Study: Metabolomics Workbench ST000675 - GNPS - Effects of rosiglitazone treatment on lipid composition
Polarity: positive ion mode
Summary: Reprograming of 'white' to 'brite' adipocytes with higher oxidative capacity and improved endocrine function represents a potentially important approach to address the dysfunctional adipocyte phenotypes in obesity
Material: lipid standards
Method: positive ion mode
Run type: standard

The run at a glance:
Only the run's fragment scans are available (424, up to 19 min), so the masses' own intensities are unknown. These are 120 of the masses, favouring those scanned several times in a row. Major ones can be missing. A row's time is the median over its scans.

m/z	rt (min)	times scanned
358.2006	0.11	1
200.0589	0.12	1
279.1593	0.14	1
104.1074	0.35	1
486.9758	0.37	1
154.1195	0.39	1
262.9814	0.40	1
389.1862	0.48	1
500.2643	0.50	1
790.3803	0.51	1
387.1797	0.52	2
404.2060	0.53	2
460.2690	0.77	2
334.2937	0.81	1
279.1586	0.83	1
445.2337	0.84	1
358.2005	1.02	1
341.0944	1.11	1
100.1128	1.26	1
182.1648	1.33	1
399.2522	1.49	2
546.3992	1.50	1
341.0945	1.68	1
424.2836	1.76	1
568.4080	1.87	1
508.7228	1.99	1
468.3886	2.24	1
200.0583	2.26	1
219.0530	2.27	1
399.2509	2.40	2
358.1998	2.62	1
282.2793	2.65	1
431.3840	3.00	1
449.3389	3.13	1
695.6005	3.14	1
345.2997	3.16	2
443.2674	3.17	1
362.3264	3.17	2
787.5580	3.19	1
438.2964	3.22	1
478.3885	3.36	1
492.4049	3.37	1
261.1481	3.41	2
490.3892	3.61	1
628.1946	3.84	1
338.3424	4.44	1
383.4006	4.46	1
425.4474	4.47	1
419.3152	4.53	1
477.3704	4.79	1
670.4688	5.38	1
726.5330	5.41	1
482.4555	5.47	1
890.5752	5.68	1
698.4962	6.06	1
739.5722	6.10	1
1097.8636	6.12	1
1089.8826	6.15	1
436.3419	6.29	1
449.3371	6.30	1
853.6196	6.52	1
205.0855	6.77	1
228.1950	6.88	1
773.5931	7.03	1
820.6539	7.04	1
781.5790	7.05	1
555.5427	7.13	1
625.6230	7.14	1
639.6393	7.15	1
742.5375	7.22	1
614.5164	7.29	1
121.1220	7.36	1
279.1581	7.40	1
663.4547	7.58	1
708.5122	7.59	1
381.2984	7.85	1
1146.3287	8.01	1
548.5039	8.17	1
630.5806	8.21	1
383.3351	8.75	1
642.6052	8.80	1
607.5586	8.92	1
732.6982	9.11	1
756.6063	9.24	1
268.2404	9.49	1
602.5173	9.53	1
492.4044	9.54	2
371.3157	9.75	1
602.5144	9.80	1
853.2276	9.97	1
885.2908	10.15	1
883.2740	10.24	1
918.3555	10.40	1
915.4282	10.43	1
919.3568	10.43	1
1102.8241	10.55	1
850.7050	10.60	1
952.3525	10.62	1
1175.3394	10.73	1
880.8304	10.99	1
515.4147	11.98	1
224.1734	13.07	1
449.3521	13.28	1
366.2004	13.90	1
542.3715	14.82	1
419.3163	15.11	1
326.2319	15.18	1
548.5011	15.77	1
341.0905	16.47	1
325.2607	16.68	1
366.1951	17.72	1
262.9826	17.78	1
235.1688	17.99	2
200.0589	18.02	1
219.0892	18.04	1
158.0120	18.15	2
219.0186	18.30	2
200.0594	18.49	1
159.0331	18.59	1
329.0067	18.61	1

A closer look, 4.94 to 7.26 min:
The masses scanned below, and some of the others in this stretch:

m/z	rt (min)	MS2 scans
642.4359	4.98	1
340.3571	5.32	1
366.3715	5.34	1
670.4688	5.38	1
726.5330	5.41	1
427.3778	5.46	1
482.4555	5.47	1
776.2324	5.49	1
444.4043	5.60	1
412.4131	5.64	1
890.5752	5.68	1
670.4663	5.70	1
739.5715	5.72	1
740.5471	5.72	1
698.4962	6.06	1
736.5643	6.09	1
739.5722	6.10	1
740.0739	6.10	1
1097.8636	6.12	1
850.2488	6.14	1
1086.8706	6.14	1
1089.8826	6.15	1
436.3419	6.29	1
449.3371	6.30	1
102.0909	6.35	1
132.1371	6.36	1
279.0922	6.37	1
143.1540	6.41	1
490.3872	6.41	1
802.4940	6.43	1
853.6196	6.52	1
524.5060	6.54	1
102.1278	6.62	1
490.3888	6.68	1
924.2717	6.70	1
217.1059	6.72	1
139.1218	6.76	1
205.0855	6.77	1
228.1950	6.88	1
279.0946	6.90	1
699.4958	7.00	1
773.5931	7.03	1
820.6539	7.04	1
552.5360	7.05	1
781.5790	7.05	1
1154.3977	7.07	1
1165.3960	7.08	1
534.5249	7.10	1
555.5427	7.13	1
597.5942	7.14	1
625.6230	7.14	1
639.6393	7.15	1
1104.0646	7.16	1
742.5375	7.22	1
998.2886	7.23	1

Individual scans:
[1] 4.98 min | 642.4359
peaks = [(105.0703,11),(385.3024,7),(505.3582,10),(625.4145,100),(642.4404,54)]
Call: Best ion formula, uncertain: C38H60NO7+. (p = 0.51).
Peak assignments: 105.0703 = C8H9+; 505.3582 = C30H49O6+; 625.4145 = C38H57O7+ (NH3 lost); 642.4404 = C38H60NO7+ precursor
Ranked candidates for C38H56O7 [M+NH4]+: CCCCCCCCCCCCCCCC(=O)OCC(O)C1OC(c2ccc(C)cc2)OC2COC(c3ccc(C)cc3)OC21 (in silico) (0.10); something else (0.90)

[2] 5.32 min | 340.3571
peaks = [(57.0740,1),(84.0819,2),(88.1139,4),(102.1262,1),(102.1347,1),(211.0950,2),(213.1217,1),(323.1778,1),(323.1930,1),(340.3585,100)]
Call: Best ion formula, uncertain: C22H46NO+. (p = 0.68).
Peak assignments: 84.0819 = C5H10N+; 88.1139 = C5H14N+; 102.1262 = C6H16N+; 340.3585 = C22H46NO+ precursor

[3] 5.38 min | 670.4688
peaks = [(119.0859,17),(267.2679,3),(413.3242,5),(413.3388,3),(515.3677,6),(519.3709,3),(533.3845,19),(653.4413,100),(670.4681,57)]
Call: C40H64NO7+; most likely C40H60O7 as [M+NH4]+. No structure assigned. (p = 0.79).
Peak assignments: 119.0859 = C9H11+; 413.3242 = C24H45O5+; 533.3845 = C32H53O6+; 653.4413 = C40H61O7+ (NH3 lost); 670.4681 = C40H64NO7+ precursor

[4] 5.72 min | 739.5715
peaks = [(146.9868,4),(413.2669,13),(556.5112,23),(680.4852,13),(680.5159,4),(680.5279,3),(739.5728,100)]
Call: A weak lead: SM 35:1;O2, C40H81N2O6P, [M+Na]+. (p = 0.68)

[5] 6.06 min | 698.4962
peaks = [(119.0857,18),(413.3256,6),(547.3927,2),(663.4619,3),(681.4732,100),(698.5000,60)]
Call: Best ion formula, uncertain: C42H68NO7+. (p = 0.58).
Peak assignments: 119.0857 = C9H11+; 413.3256 = C24H45O5+; 681.4732 = C42H65O7+ (NH3 lost); 698.5000 = C42H68NO7+ precursor
Ranked candidates for C42H64O7 [M+NH4]+: CCCCCCCCCCCCCCCCCC(=O)OCC(O)C1OC(c2ccc(C)c(C)c2)OC2COC(c3ccc(C)c(C)c3)OC21 (0.14); something else (0.86)

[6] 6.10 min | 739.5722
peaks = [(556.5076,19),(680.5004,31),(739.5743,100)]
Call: C40H81N2NaO6P+; most likely C40H81N2O6P as [M+Na]+. No structure assigned. (p = 0.89). Class: Sphingolipids.
Peak assignments: 680.5004 = C37H72NNaO6P+ (C3H9N lost); 739.5743 = C40H81N2NaO6P+ precursor

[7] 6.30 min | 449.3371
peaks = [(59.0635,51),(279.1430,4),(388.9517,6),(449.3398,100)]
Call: Best ion formula, uncertain: C29H46NaO2+. This ion alone may not settle the call.

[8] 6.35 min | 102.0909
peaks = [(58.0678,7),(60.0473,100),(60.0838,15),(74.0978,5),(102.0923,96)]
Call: Best ion formula, uncertain: C5H12NO+.

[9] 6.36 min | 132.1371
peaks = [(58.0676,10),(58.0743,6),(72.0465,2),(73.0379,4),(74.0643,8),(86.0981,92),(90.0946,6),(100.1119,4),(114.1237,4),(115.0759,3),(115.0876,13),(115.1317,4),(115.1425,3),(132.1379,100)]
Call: Best ion formula, uncertain: C7H18NO+. This spectrum alone may not be enough to confirm it. (p = 0.62).
Peak assignments: 86.0981 = C5H12N+ (C2H6O lost); 100.1119 = C6H14N+ (CH4O lost); 132.1379 = C7H18NO+ precursor

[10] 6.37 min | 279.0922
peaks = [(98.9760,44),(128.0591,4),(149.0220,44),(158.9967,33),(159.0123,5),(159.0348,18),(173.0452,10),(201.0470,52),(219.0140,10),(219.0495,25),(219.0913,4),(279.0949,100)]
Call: [M+H]+ of C18H15OP: Triphenylphosphine oxide, O=P(c1ccccc1)(c1ccccc1)c1ccccc1, or an isomer much like it.

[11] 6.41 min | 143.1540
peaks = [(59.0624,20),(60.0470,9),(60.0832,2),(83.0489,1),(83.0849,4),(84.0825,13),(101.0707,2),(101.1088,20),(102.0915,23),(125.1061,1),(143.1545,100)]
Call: C8H19N2+; most likely C8H18N2 as [M+H]+. No structure assigned.

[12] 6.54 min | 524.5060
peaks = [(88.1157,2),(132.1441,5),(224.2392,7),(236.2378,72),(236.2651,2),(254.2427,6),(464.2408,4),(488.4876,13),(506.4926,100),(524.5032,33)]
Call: Likely the lipid Cer 33:1;O2 (C33H65NO3, [M+H]+). (p = 0.80).
Peak assignments: 224.2392 = C15H30N+; 236.2378 = C16H30N+; 488.4876 = C33H62NO+ (2 H2O lost); 506.4926 = C33H64NO2+ (H2O lost); 524.5032 = C33H66NO3+ precursor

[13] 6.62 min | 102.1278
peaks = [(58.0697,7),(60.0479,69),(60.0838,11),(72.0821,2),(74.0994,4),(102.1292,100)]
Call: Best ion formula, uncertain: C6H16N+.

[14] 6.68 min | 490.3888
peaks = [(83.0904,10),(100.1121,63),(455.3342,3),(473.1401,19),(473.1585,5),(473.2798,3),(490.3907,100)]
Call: C30H52NO4+; most likely C30H51NO4 as [M+H]+. No structure assigned. This scan alone may not settle the call. (p = 0.76).
Peak assignments: 100.1121 = C6H14N+; 490.3907 = C30H52NO4+ precursor

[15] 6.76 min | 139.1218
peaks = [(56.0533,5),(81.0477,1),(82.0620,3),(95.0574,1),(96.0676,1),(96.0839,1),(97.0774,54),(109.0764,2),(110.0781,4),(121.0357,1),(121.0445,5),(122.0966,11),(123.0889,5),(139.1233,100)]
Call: Precursor loses NH3 to 122.0966. Tentative formulas, best first: C8H15N2+ 0.81. If right, neutral C8H14N2, [M+H]+. Under C8H15N2+: fragments: 122.0966 C8H12N+, 97.0774 C5H9N2+.

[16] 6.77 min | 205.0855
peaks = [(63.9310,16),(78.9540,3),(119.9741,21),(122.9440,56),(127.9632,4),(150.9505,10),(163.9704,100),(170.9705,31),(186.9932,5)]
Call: Reads as inorganic or metal-containing ion. (p = 0.80)

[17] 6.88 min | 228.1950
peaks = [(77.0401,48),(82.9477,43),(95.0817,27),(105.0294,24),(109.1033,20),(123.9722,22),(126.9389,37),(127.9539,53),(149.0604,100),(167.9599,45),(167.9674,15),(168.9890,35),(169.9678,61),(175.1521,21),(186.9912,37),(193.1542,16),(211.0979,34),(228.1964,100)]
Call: Best ion formula, uncertain: C13H26NO2+. Much of the strong signal is not assigned to this ion.

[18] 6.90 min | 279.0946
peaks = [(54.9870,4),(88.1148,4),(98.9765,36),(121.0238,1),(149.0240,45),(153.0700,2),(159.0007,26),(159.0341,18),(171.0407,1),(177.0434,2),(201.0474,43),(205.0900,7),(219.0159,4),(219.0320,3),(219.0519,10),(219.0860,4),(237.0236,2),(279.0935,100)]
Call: The ion is C18H16OP+.

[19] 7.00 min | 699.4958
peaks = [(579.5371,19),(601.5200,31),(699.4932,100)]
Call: C37H73NaO8P+; most likely C37H73O8P as [M+Na]+. No structure assigned. (p = 0.80). Class: Glycerophospholipids.
Peak assignments: 579.5371 = C35H72NaO4+; 601.5200 = C37H70NaO4+ (H3PO4 lost); 699.4932 = C37H73NaO8P+ precursor

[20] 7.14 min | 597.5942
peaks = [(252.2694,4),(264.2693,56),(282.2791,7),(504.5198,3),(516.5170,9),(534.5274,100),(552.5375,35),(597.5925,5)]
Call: Likely the lipid Cer 37:1;O2 (C37H73NO3, [M+NH4]+). (p = 0.81).
Peak assignments: 252.2694 = C17H34N+; 264.2693 = C18H34N+; 282.2791 = C18H36NO+; 516.5170 = C35H66NO+; 534.5274 = C35H68NO2+; 552.5375 = C35H70NO3+ (C2H7N lost); 597.5925 = C37H77N2O3+ precursor

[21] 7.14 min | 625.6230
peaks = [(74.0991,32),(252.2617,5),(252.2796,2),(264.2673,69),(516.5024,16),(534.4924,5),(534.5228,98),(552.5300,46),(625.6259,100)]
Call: Tentative formulas, best first: C39H81N2O3+ 0.14.

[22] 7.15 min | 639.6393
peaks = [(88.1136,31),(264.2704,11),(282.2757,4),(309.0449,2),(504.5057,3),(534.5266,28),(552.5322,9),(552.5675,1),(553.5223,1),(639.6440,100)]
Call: Small ions: 88.1136 C5H14N+. Tentative formulas, best first: C40H83N2O3+ 0.40.

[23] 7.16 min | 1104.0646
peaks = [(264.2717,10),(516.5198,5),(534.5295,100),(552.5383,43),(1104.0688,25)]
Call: Best ion formula, uncertain: C70H139N2O6+. Much of the strong signal is not assigned to this ion.

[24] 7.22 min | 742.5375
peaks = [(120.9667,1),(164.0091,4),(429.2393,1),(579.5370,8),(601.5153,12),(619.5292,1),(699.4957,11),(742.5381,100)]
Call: A weak lead: PE 34:0, C39H78NO8P, [M+Na]+. (p = 0.56).
Peak assignments: 164.0091 = C2H8NNaO4P+; 429.2393 = C20H39NaO6P+; 601.5153 = C37H70NaO4+; 619.5292 = C37H72NaO5+; 699.4957 = C37H73NaO8P+ (C2H5N lost); 742.5381 = C39H78NNaO8P+ precursor

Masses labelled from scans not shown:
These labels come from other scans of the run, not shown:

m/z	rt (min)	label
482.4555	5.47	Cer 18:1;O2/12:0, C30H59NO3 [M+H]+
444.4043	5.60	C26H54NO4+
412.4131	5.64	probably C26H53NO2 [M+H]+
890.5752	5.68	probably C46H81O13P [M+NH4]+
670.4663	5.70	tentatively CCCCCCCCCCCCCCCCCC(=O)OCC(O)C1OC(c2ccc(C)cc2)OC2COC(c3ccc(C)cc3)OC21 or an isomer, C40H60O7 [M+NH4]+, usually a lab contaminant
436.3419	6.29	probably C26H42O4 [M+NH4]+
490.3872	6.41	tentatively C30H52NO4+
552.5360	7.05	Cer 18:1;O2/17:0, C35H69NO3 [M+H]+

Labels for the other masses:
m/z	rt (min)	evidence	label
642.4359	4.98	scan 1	tentatively C38H60NO7+
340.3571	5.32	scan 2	tentatively C22H46NO+
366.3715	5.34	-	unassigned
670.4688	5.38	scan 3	probably C40H60O7 [M+NH4]+
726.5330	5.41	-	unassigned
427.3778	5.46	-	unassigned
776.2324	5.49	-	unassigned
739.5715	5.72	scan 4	tentatively SM 35:1;O2, C40H81N2O6P [M+Na]+
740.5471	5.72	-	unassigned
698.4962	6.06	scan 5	tentatively C42H68NO7+
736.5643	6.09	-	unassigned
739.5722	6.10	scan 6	probably C40H81N2O6P [M+Na]+
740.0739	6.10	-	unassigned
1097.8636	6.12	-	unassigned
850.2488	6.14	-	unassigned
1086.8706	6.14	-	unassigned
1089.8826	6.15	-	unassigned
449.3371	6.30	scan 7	tentatively C29H46NaO2+
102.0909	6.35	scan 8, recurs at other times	tentatively C5H12NO+ (perhaps background, or a peak's tail)
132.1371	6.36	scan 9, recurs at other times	tentatively C7H18NO+ (perhaps background, or a peak's tail)
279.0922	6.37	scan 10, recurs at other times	likely Triphenylphosphine oxide or an isomer, C18H15OP [M+H]+, usually a lab contaminant (perhaps background, or a peak's tail)
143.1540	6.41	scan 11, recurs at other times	probably C8H18N2 [M+H]+ (perhaps background, or a peak's tail)
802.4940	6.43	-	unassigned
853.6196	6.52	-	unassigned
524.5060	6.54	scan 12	likely Cer 33:1;O2, C33H65NO3 [M+H]+
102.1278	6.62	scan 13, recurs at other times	tentatively C6H16N+ (perhaps background, or a peak's tail)
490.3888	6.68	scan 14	probably C30H51NO4 [M+H]+
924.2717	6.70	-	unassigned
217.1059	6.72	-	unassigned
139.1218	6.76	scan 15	unassigned
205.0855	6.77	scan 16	probably an inorganic or metal-containing ion
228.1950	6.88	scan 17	tentatively C13H26NO2+ (the spectrum may be mixed)
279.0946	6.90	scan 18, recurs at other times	probably C18H16OP+ (perhaps background, or a peak's tail)
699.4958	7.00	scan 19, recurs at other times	probably C37H73O8P [M+Na]+ (perhaps background, or a peak's tail)
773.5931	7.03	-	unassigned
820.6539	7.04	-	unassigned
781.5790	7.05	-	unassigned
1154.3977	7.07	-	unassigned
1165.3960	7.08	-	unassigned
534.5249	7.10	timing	probably [M+H-H2O]+ of the molecule that gives 552.5360 (Cer 18:1;O2/17:0)
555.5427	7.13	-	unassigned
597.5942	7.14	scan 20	likely Cer 37:1;O2, C37H73NO3 [M+NH4]+
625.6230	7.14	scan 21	unassigned
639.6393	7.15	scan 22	unassigned
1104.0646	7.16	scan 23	tentatively C70H139N2O6+ (the spectrum may be mixed)
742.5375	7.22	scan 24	tentatively PE 34:0, C39H78NO8P [M+Na]+
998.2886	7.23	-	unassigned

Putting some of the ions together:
- At 7.05 min, 2 masses probably come from one molecule, Cer 18:1;O2/17:0 (C35H69NO3): 552.5360 [M+H]+ and 534.5249 [M+H-H2O]+.